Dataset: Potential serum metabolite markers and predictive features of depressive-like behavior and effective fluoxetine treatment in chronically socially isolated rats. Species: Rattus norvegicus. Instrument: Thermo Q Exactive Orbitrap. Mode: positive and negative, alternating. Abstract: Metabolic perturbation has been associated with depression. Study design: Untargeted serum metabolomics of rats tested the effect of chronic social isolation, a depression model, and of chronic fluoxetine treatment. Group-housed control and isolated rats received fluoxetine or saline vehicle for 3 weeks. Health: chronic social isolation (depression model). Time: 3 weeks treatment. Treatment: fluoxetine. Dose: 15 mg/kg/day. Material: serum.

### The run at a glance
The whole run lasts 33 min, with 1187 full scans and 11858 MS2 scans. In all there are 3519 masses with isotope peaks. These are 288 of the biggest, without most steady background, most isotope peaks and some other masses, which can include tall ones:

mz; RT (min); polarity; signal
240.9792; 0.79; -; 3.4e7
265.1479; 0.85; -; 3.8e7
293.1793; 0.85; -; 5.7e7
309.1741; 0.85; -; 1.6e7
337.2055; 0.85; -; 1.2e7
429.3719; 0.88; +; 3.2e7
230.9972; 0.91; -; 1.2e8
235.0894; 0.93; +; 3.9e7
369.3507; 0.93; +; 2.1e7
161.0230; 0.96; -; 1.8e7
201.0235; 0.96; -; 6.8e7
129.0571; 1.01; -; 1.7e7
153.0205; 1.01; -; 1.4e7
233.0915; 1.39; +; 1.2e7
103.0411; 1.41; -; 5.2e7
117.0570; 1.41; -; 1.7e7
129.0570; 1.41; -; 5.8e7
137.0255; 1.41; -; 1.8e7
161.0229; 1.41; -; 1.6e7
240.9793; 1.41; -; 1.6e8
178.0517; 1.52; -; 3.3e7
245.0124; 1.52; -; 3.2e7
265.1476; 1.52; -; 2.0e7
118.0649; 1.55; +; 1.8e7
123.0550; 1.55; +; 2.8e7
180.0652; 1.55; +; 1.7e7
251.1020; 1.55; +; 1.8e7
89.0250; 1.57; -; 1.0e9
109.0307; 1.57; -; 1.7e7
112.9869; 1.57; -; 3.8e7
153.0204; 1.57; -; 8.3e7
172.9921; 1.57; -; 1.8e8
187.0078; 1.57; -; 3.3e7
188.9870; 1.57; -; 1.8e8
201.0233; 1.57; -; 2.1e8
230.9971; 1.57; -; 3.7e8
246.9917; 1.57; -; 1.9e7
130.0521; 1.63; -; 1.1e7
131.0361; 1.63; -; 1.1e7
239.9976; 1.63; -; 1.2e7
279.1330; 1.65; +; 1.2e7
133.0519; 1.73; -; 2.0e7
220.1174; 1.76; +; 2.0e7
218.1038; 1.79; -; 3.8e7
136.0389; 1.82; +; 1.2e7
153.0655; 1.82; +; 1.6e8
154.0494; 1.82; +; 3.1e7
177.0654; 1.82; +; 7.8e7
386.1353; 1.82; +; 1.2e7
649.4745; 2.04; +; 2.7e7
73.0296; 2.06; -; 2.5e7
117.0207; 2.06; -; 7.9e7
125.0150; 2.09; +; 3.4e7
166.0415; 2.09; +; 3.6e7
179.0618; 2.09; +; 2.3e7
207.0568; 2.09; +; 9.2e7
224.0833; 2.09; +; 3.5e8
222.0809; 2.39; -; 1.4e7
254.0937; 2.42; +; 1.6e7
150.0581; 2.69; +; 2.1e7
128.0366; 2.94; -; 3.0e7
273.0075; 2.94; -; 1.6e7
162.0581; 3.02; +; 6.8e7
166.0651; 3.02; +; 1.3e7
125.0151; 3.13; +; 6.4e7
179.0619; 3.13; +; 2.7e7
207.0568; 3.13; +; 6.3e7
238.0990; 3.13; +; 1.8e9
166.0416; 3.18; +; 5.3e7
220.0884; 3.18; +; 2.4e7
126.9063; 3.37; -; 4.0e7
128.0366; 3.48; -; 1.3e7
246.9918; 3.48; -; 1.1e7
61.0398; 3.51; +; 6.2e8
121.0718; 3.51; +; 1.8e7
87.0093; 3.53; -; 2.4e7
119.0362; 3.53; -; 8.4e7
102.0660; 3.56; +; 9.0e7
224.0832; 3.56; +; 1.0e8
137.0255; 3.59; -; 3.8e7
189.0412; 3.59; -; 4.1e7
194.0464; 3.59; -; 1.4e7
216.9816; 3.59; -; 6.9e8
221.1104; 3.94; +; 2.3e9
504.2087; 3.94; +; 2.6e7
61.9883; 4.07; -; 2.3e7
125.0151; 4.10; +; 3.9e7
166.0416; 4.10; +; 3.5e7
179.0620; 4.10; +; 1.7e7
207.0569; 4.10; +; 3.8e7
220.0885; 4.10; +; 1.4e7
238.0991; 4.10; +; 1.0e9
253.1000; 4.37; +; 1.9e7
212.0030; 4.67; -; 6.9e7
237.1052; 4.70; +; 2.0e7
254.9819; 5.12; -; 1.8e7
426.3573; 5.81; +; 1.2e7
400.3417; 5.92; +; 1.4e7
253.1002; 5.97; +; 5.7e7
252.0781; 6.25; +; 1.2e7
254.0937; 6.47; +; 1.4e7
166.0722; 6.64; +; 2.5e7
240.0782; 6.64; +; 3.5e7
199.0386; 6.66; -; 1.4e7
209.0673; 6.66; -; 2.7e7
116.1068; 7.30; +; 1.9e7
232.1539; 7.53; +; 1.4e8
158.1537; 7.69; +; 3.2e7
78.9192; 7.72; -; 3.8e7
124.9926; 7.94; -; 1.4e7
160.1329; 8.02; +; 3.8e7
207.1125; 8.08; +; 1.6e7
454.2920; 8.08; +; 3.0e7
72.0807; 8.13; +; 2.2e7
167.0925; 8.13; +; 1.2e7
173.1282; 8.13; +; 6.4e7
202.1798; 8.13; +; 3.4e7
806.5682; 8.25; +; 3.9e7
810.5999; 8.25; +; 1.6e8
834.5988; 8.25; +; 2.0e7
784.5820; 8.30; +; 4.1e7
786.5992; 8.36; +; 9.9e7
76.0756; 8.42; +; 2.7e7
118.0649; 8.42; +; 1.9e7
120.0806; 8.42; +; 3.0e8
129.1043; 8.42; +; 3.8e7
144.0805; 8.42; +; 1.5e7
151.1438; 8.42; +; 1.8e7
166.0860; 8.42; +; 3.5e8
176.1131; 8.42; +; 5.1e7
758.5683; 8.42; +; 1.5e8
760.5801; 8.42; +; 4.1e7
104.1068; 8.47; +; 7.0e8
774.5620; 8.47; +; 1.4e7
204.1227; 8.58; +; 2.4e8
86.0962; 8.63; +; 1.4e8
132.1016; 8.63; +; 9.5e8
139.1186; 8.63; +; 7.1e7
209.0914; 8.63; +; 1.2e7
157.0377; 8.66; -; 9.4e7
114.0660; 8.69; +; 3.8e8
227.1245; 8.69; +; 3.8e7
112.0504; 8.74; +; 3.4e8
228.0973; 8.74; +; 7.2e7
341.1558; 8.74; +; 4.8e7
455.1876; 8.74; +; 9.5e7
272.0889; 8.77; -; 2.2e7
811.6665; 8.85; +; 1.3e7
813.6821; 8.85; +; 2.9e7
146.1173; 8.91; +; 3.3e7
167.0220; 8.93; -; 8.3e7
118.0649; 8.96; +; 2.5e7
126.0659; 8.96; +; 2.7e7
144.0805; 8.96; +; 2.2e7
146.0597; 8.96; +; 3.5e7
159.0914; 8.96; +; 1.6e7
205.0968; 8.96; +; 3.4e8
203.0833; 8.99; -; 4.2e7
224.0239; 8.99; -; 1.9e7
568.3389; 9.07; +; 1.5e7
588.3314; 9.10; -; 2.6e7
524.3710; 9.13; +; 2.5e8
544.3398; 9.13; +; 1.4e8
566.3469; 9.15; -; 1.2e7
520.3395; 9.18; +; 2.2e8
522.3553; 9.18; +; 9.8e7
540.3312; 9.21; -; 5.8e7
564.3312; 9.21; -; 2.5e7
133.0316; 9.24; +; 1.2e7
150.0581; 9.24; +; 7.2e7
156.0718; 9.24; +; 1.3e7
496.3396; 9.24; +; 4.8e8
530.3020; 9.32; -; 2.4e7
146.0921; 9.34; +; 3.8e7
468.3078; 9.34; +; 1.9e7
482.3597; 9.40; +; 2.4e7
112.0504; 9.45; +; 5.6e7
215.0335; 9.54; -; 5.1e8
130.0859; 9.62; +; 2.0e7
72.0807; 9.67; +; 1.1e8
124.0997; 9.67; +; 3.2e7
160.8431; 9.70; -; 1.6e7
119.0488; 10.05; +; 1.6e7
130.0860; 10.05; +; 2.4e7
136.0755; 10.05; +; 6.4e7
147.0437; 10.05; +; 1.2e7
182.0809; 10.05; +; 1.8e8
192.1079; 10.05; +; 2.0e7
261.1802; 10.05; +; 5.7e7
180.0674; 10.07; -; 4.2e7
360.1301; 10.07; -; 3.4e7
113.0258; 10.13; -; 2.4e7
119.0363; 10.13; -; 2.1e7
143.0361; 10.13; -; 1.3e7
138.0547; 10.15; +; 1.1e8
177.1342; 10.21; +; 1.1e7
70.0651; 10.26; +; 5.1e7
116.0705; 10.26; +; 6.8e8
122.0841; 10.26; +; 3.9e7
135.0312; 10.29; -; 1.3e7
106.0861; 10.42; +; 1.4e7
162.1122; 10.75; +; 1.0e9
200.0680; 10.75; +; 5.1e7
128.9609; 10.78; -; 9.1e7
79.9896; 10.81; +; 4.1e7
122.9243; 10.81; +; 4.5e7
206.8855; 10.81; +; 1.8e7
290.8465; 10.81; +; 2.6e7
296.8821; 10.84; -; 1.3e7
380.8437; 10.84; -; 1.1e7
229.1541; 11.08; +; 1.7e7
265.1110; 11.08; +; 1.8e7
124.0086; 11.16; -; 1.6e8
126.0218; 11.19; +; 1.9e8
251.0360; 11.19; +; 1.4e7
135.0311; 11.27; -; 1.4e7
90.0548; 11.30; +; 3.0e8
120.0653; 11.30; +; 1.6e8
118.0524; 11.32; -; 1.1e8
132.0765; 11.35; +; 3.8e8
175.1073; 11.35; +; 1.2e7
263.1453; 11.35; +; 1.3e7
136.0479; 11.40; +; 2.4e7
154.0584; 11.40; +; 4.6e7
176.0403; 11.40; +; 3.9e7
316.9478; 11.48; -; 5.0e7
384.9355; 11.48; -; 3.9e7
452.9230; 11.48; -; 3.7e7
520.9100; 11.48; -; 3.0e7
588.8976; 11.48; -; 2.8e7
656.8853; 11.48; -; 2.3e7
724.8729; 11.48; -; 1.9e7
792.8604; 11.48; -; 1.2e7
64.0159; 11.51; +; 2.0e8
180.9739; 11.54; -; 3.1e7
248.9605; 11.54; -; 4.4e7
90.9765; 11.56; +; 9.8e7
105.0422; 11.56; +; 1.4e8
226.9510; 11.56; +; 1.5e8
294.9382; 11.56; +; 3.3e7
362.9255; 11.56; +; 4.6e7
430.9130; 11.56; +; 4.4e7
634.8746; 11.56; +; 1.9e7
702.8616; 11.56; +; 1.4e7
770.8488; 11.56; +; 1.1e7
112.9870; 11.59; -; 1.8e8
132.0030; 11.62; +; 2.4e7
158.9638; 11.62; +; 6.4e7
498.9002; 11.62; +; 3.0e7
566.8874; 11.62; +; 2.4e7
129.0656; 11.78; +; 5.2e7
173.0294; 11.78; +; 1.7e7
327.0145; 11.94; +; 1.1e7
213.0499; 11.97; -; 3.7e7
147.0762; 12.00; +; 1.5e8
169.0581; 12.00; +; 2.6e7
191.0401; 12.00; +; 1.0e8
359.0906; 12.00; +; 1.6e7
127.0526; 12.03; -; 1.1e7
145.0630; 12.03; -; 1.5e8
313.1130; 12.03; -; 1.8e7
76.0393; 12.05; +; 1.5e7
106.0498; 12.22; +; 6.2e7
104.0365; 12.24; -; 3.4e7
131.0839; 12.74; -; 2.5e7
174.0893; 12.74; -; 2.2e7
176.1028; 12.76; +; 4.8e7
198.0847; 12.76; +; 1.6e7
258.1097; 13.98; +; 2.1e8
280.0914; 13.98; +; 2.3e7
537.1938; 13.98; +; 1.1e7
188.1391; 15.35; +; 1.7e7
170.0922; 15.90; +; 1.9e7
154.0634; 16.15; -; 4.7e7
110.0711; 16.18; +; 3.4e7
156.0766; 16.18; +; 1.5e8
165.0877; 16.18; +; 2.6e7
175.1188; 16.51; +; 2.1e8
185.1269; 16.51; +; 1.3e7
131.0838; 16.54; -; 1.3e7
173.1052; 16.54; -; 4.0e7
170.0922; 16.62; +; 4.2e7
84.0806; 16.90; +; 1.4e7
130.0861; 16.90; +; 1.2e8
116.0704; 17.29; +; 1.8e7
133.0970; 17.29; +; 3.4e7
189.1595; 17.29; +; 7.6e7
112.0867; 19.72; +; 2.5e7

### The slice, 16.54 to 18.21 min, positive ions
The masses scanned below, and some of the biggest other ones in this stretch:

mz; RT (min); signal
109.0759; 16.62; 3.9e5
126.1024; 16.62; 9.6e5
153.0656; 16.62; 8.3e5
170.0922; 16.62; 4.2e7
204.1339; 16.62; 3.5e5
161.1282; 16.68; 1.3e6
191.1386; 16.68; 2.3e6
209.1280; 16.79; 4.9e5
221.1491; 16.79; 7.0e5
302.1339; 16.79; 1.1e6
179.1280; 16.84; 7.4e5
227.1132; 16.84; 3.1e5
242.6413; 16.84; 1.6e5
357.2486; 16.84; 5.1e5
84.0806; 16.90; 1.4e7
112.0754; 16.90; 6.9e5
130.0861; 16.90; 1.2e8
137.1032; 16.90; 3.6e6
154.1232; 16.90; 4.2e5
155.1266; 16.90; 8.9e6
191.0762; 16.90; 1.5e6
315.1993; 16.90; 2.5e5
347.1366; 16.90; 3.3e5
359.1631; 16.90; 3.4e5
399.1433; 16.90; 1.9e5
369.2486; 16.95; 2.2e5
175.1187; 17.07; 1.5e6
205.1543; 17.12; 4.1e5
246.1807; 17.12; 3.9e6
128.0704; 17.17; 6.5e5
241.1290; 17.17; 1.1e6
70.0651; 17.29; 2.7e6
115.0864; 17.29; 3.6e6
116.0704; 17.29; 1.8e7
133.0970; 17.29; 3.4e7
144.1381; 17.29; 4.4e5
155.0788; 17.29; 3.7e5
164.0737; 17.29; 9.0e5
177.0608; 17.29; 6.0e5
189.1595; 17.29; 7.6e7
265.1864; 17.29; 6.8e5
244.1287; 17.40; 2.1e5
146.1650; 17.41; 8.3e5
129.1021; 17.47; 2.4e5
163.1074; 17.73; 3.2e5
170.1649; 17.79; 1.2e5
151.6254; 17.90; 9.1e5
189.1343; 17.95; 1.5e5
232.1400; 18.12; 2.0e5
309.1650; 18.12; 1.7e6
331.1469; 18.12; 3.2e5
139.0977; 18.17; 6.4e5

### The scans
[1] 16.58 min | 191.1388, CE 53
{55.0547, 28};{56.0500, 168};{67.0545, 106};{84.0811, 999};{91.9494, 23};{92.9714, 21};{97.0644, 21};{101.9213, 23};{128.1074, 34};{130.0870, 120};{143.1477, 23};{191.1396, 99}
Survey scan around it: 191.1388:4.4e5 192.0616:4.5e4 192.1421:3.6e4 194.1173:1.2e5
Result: Ion C8H19N2O3+, likely [M+H]+ of C8H18N2O3; structure open.
Structure candidates for C8H18N2O3 [M+H]+, most likely first: 2-amino-6-(2-hydroxyethylamino)hexanoic acid, NC(CCCCNCCO)C(=O)O 23% | C[N+](C)([O-])CCCCC(N)C(=O)O (in silico) 3% | none of these 74%
Peaks: 191.1396 = C8H19N2O3+ precursor | 130.0870 = C6H12NO2+ (loss of C2H7NO) | 84.0811 = C5H10N+ | 67.0545 = C5H7+ | 56.0500 = C3H6N+

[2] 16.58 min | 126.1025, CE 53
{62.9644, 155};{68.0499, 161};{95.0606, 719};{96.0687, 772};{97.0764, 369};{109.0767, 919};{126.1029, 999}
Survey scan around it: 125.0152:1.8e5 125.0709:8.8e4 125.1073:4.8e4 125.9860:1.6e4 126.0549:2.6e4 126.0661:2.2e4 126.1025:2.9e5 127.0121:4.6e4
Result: Level 2: 3-methylhistamine | C6H11N3 | [M+H]+ | Cn1cncc1CCN.
Peaks: 126.1029 = C6H12N3+ precursor | 109.0767 = C6H9N2+ (loss of NH3) | 97.0764 = C5H9N2+ (loss of CH3N) | 95.0606 = C5H7N2+ (loss of CH5N) | 68.0499 = C4H6N+ (loss of C2H6N2)

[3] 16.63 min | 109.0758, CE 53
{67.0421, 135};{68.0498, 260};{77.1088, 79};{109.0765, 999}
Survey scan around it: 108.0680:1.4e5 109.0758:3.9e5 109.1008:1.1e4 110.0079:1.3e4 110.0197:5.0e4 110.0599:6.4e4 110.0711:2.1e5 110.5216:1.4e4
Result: Elutes with scan 2, and together they fit one molecule, C6H11N3, as [M+H]+ there and [M+H-NH3]+ here. That would make the ion C6H9N2+.
Peaks: 109.0765 = C6H9N2+ precursor | 68.0498 = C4H6N+ (loss of C2H3N)

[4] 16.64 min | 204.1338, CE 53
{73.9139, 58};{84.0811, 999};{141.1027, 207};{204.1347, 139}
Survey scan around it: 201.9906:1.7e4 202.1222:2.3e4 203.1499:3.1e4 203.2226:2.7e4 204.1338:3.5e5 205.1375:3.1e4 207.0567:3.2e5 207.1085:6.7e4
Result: Composition C8H18N3O3+; not identified further. Class: Carboxylic acids and derivatives.
Structure candidates for C8H17N3O3 [M+H]+, most likely first: GK dipeptide, NCCCCC(NC(=O)CN)C(=O)O 8% | lysylglycine, NCCCCC(N)C(=O)NCC(=O)O 5% | none of these 87%
Peaks: 204.1347 = C8H18N3O3+ precursor | 141.1027 = C7H13N2O+ (loss of CH5NO2) | 84.0811 = C5H10N+

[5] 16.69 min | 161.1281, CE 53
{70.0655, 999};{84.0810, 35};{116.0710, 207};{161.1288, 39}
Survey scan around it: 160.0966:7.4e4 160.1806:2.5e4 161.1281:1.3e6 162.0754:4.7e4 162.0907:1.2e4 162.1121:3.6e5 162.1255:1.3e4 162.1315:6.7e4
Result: Composition C7H17N2O2+; not identified further. Class: Carboxylic acids and derivatives.
Peaks: 161.1288 = C7H17N2O2+ precursor | 116.0710 = C5H10NO2+ (loss of C2H7N) | 70.0655 = C4H8N+ (loss of C3H9NO2)

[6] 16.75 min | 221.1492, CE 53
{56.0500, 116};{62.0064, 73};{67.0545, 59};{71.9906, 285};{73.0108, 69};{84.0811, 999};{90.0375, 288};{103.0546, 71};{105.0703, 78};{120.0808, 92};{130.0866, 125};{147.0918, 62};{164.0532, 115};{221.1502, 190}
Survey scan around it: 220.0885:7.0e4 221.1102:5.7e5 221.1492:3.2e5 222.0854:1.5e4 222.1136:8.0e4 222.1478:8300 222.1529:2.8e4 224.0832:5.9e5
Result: Ion C9H21N2O4+, likely [M+H]+ of C9H20N2O4; structure open. Class: Carboxylic acids and derivatives.
Structure candidates for C9H20N2O4 [M+H]+, most likely first: CC(NCCCCC(N)C(=O)O)C(O)O 30% | CC(NC(CCCCN)C(=O)O)C(O)O 11% | 2-amino-6-(2,3-dihydroxypropylamino)hexanoic acid, NC(CCCCNCC(O)CO)C(=O)O 4% | 6-amino-2-(2,3-dihydroxypropylamino)hexanoic acid, NCCCCC(NCC(O)CO)C(=O)O 3% | none of these 52%
Peaks: 221.1502 = C9H21N2O4+ precursor | 130.0866 = C6H12NO2+ (loss of C3H9NO2) | 120.0808 = C8H10N+ | 105.0703 = C8H9+ | 103.0546 = C8H7+ | 84.0811 = C5H10N+ | 67.0545 = C5H7+ | 56.0500 = C3H6N+

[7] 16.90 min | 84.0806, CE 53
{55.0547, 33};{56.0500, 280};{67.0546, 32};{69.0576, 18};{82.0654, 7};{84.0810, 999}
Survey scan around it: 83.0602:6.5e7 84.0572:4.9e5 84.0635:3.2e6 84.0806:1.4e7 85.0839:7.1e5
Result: Composition C5H10N+; not identified further.
Peaks: 84.0810 = C5H10N+ precursor | 67.0546 = C5H7+ (loss of NH3) | 56.0500 = C3H6N+ (loss of C2H4) | 55.0547 = C4H7+ (loss of CH3N)

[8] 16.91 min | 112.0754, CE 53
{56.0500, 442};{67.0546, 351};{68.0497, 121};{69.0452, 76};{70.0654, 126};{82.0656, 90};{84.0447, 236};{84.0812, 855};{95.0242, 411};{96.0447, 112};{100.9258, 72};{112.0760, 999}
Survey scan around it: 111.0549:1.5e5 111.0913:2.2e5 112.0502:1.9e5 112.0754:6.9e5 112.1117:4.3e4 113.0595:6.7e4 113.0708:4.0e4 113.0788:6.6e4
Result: Composition C6H10NO+; not identified further.
Structure candidates, most likely first: 2,3,4,5-tetrahydropyridine-6-carbaldehyde, O=CC1=NCCCC1 as [M+H]+ 13% | cycloleucine, NC1(C(=O)O)CCCC1 as [M+H-H2O]+ 5% | 2,3,4,5-tetrahydropyridine-5-carbaldehyde, O=CC1C=NCCC1 as [M+H]+ 5% | none of these 77%
Peaks: 112.0760 = C6H10NO+ precursor | 96.0447 = C5H6NO+ (loss of CH4) | 84.0812 = C5H10N+ (loss of CO) | 84.0447 = C4H6NO+ (loss of C2H4) | 82.0656 = C5H8N+ (loss of CH2O) | 70.0654 = C4H8N+ (loss of C2H2O) | 68.0497 = C4H6N+ (loss of C2H4O) | 67.0546 = C5H7+ (loss of CH3NO) | 56.0500 = C3H6N+ (loss of C3H4O)

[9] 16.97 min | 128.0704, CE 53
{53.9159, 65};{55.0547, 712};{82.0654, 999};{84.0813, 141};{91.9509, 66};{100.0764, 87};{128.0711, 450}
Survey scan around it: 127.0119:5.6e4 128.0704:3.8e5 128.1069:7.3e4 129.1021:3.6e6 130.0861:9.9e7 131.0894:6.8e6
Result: Composition C6H10NO2+; not identified further.
Peaks: 128.0711 = C6H10NO2+ precursor | 100.0764 = C5H10NO+ (loss of CO) | 84.0813 = C5H10N+ (loss of CO2) | 82.0654 = C5H8N+ (loss of CH2O2) | 55.0547 = C4H7+ (loss of C2H3NO2)

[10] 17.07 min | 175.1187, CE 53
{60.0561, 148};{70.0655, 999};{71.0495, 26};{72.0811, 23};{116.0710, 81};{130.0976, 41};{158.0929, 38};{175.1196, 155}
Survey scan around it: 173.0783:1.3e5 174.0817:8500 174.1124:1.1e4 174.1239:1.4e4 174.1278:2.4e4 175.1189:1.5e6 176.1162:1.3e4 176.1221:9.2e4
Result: Putatively Arginine (C6H14N4O2, [M+H]+): N=C(N)NCCCC(N)C(=O)O.
Peaks: 175.1196 = C6H15N4O2+ precursor | 130.0976 = C5H12N3O+ (loss of CH3NO) | 116.0710 = C5H10NO2+ (piece *CCCC(N)C(=O)O) | 72.0811 = C4H10N+ | 71.0495 = C4H7O+ | 70.0655 = C4H8N+

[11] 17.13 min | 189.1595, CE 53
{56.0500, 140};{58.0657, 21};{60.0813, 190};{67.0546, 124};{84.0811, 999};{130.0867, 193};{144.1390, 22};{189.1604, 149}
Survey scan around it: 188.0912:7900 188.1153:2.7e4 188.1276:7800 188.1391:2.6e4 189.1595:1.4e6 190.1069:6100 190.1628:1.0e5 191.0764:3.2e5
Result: Nepsilon,nepsilon,nepsilon-trimethyllysine, C9H20N2O2, [M+H]+, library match (level 2). SMILES C(CC[N+](C)(C)C)CC(N)C(=O)[O-] Regioisomers cannot be ruled out by MS2.
Peaks: 189.1604 = C9H21N2O2+ precursor | 144.1390 = C8H18NO+ (loss of CH3NO) | 130.0867 = C6H12NO2+ (loss of C3H9N) | 84.0811 = C5H10N+ | 67.0546 = C5H7+ | 60.0813 = C3H10N+ protonated trimethylamine | 56.0500 = C3H6N+

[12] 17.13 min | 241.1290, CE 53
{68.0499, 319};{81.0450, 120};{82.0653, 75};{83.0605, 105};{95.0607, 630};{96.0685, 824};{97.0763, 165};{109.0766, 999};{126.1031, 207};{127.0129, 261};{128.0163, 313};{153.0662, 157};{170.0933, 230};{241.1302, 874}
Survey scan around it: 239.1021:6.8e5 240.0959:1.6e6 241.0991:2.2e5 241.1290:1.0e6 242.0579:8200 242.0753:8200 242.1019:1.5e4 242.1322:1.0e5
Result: Level 3: C10H16N4O3 | [M+H]+ | Anserine or isomer | Cn1cncc1CC(NC(=O)CCN)C(=O)O.
Peaks: 241.1302 = C10H17N4O3+ precursor | 170.0933 = C7H12N3O2+ (loss of C3H5NO) | 153.0662 = C7H9N2O2+ (loss of C3H8N2O) | 126.1031 = C6H12N3+ | 109.0766 = C6H9N2+ | 97.0763 = C5H9N2+ | 95.0607 = C5H7N2+ | 83.0605 = C4H7N2+ | 81.0450 = C4H5N2+ | 68.0499 = C4H6N+

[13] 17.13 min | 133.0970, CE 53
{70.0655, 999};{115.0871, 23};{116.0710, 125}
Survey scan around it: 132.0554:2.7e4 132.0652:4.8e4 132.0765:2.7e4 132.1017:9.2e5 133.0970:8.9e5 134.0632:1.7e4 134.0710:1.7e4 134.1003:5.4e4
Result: Likely Ornithine, NCCCC(N)C(=O)O (C5H12N2O2, [M+H]+).
Structure candidates for C5H12N2O2 [M+H]+, most likely first: Ornithine, NCCCC(N)C(=O)O 83% | none of these 17%
Peaks: 116.0710 = C5H10NO2+ (loss of NH3) | 70.0655 = C4H8N+ (loss of CH5NO2)

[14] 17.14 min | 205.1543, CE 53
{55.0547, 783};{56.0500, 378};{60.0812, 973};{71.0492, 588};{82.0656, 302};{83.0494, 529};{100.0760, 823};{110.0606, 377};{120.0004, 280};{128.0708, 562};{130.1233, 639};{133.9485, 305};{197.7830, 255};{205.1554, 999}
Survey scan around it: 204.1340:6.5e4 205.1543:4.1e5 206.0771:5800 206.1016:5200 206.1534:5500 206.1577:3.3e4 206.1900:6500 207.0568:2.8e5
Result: Composition C9H21N2O3+; not identified further. Class: Carboxylic acids and derivatives.
Peaks: 205.1554 = C9H21N2O3+ precursor | 130.1233 = C7H16NO+ (loss of C2H5NO2) | 128.0708 = C6H10NO2+ | 110.0606 = C6H8NO+ | 100.0760 = C5H10NO+ | 83.0494 = C5H7O+ | 82.0656 = C5H8N+ | 71.0492 = C4H7O+ | 60.0812 = C3H10N+ | 56.0500 = C3H6N+ | 55.0547 = C4H7+

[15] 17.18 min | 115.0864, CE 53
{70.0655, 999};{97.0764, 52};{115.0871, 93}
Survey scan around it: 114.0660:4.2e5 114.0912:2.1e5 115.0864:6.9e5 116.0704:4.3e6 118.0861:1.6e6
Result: Appears at about the same time as scan 13, and the two masses fit one molecule, C5H12N2O2, as [M+H]+ there and [M+H-H2O]+ here. The ion is then C5H11N2O+.
Structure candidates, most likely first: 3-aminopiperidin-2-one, NC1CCCNC1=O as [M+H]+ 21% | Ornithine, NCCCC(N)C(=O)O as [M+H-H2O]+ 18% | prolinamide, NC(=O)C1CCCN1 as [M+H]+ 11% | none of these 50%
Peaks: 115.0871 = C5H11N2O+ precursor | 97.0764 = C5H9N2+ (loss of H2O) | 70.0655 = C4H8N+ (loss of CH3NO)

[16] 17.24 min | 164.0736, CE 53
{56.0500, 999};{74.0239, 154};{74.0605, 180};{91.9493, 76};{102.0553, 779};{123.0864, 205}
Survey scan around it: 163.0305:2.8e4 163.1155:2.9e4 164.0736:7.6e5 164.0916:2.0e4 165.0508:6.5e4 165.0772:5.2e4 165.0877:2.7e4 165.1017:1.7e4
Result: Composition C6H14NO2S+; not identified further.
Peaks: 102.0553 = C4H8NO2+ (loss of C2H6S) | 74.0605 = C3H8NO+ (loss of C3H6OS) | 74.0239 = C2H4NO2+ (loss of C4H10S) | 56.0500 = C3H6N+

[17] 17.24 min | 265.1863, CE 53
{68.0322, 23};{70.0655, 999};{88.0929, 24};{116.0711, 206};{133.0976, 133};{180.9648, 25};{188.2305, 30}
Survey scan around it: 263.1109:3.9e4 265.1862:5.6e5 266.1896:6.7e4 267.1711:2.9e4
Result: Comes out with scan 13, and together they fit one molecule, C5H12N2O2, as [M+H]+ there and [2M+H]+ here. That would make the ion C10H25N4O4+.
Peaks: 133.0976 = C5H13N2O2+ | 116.0711 = C5H10NO2+ | 70.0655 = C4H8N+

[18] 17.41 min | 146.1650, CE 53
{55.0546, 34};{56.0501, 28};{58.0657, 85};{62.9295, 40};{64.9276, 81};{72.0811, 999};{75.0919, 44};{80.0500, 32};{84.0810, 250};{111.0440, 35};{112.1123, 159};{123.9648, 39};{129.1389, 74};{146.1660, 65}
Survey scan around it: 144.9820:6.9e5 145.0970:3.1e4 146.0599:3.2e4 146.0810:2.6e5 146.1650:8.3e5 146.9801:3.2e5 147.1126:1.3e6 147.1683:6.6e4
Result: Level 2: spermidine | C7H19N3 | [M+H]+ | NCCCCNCCCN.
Peaks: 146.1660 = C7H20N3+ precursor | 129.1389 = C7H17N2+ (loss of NH3) | 75.0919 = C3H11N2+ (loss of C4H9N) | 72.0811 = C4H10N+ (piece *CCCCN) | 58.0657 = C3H8N+ (loss of C4H12N2)

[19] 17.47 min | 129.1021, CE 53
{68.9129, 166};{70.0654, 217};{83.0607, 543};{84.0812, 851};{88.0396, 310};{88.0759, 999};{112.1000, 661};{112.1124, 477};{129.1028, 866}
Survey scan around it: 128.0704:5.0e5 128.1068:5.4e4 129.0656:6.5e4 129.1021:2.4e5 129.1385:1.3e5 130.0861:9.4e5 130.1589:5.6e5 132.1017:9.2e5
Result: Composition C6H13N2O+; not identified further.
Peaks: 129.1028 = C6H13N2O+ precursor | 88.0759 = C4H10NO+ (loss of C2H3N) | 84.0812 = C5H10N+ (loss of CH3NO) | 83.0607 = C4H7N2+ (loss of C2H6O) | 70.0654 = C4H8N+ (loss of C2H5NO)

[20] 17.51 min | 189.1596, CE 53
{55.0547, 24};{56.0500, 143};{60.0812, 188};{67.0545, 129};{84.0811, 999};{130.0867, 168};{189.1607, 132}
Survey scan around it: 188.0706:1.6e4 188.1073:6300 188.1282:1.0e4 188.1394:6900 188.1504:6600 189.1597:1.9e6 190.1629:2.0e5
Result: Putatively Nepsilon,nepsilon,nepsilon-trimethyllysine (C9H20N2O2, [M+H]+): C[N+](C)(C)CCCCC(N)C(=O)[O-] A positional isomer or stereoisomer could give the same spectrum.
Peaks: 189.1607 = C9H21N2O2+ precursor | 130.0867 = C6H12NO2+ (loss of C3H9N) | 84.0811 = C5H10N+ | 67.0545 = C5H7+ | 60.0812 = C3H10N+ protonated trimethylamine | 56.0500 = C3H6N+

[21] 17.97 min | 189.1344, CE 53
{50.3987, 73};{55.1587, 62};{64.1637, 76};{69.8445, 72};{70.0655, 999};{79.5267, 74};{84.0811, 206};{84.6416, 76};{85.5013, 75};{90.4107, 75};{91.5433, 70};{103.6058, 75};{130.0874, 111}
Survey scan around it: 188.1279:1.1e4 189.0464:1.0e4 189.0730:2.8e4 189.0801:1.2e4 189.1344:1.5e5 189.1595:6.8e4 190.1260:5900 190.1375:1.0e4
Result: Ion C7H17N4O2+, likely [M+H]+ of C7H16N4O2; structure open.
Structure candidates for C7H16N4O2 [M+H]+, most likely first: Arginine methyl ester, COC(=O)C(N)CCCN=C(N)N 22% | none of these 78%
Peaks: 130.0874 = C6H12NO2+ (loss of CH5N3) | 84.0811 = C5H10N+ | 70.0655 = C4H8N+

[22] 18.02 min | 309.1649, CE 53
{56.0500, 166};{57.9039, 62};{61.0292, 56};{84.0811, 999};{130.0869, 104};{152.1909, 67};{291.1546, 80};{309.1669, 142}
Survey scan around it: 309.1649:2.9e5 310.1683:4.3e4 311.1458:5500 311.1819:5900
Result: Ion C12H25N2O7+, likely [M+H]+ of C12H24N2O7; structure open.
Peaks: 309.1669 = C12H25N2O7+ precursor | 130.0869 = C6H12NO2+ | 84.0811 = C5H10N+ | 61.0292 = C2H5O2+ | 56.0500 = C3H6N+

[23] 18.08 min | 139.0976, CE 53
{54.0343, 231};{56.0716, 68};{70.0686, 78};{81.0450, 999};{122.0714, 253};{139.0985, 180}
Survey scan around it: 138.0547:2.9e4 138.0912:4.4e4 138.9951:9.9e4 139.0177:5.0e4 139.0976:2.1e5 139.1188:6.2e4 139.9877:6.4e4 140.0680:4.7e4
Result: Composition C6H11N4+; not identified further.
Peaks: 139.0985 = C6H11N4+ precursor | 122.0714 = C6H8N3+ (loss of NH3) | 81.0450 = C4H5N2+ (loss of C2H6N2) | 54.0343 = C3H4N+ (loss of C3H7N3)

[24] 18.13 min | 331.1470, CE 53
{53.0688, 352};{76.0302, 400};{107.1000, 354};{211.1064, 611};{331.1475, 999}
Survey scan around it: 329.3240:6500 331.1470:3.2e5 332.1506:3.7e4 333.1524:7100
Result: Comes out with scan 22, and together they fit one molecule, C12H24N2O7, as [M+H]+ there and [M+Na]+ here. [M+Na]+ of C12H24N2O7; best candidate, uncertain: fructosyl-lysine, NC(CCCCNCC(=O)C(O)C(O)C(O)CO)C(=O)O. This ion alone may not settle the call.
Peaks: 331.1475 = C12H24N2NaO7+ precursor | 211.1064 = C8H16N2NaO3+ | 76.0302 = C6H4+•

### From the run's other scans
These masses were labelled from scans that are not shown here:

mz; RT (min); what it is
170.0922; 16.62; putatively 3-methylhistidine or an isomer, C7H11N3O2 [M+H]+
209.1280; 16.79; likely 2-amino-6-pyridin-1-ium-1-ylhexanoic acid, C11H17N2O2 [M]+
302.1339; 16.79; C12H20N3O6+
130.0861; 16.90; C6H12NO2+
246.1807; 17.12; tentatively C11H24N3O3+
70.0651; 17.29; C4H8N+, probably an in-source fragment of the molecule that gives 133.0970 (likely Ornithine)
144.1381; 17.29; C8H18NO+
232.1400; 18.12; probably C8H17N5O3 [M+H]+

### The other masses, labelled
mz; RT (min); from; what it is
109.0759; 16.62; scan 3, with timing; probably [M+H-NH3]+ of the molecule that gives 126.1024 (putatively 3-methylhistamine)
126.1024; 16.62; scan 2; putatively 3-methylhistamine, C6H11N3 [M+H]+
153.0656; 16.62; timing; probably [M+H-NH3]+ of the molecule that gives 170.0922 (putatively 3-methylhistidine or an isomer)
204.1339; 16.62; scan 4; C8H18N3O3+
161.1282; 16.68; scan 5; C7H17N2O2+
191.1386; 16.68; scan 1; probably C8H18N2O3 [M+H]+
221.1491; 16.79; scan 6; probably C9H20N2O4 [M+H]+
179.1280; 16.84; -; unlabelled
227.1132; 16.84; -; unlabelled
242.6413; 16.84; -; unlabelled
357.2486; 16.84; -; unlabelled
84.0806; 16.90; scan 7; C5H10N+
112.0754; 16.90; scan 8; C6H10NO+
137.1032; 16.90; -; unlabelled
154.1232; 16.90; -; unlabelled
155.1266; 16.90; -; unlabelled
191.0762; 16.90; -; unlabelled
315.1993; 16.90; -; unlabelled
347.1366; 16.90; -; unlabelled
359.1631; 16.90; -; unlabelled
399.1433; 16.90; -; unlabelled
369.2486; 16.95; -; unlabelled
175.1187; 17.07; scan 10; putatively Arginine, C6H14N4O2 [M+H]+
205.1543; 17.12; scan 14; C9H21N2O3+
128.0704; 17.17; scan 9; C6H10NO2+
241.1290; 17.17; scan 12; tentatively Anserine or an isomer, C10H16N4O3 [M+H]+
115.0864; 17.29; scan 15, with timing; probably [M+H-H2O]+ of the molecule that gives 133.0970 (likely Ornithine)
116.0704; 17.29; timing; probably [M+H-NH3]+ of the molecule that gives 133.0970 (likely Ornithine)
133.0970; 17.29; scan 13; likely Ornithine, C5H12N2O2 [M+H]+
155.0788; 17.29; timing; probably [M+Na]+ of the molecule that gives 133.0970 (likely Ornithine)
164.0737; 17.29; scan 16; C6H14NO2S+
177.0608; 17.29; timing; probably [M+2Na-H]+ of the molecule that gives 133.0970 (likely Ornithine)
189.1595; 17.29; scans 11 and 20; putatively Nepsilon,nepsilon,nepsilon-trimethyllysine, C9H20N2O2 [M+H]+
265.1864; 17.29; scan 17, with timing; probably [2M+H]+ of the molecule that gives 133.0970 (likely Ornithine)
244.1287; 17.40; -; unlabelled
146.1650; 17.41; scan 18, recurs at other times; putatively spermidine, C7H19N3 [M+H]+ (perhaps background, or a peak's tail)
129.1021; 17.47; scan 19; C6H13N2O+
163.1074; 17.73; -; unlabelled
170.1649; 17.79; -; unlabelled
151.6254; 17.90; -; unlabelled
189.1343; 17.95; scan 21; probably C7H16N4O2 [M+H]+
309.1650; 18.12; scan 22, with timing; probably [M+H]+ of the molecule that gives 331.1469 (tentatively fructosyl-lysine)
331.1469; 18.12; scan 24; tentatively fructosyl-lysine, C12H24N2O7 [M+Na]+
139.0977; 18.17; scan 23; C6H11N4+

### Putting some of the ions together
- At 16.62 min, 2 masses probably come from one molecule, putatively 3-methylhistamine (C6H11N3): 126.1024 [M+H]+ and 109.0759 [M+H-NH3]+.
- At 16.62 min, 2 masses probably come from one molecule, putatively 3-methylhistidine or an isomer (C7H11N3O2): 170.0922 [M+H]+ and 153.0656 [M+H-NH3]+.
- At 17.29 min, 7 masses probably come from one molecule, likely Ornithine (C5H12N2O2): 133.0970 [M+H]+, 155.0788 [M+Na]+, 115.0864 [M+H-H2O]+, 177.0608 [M+2Na-H]+, 265.1864 [2M+H]+, 116.0704 [M+H-NH3]+ and 70.0651 fragment.
- At 18.12 min, 2 masses probably come from one molecule, tentatively fructosyl-lysine (C12H24N2O7): 331.1469 [M+Na]+ and 309.1650 [M+H]+.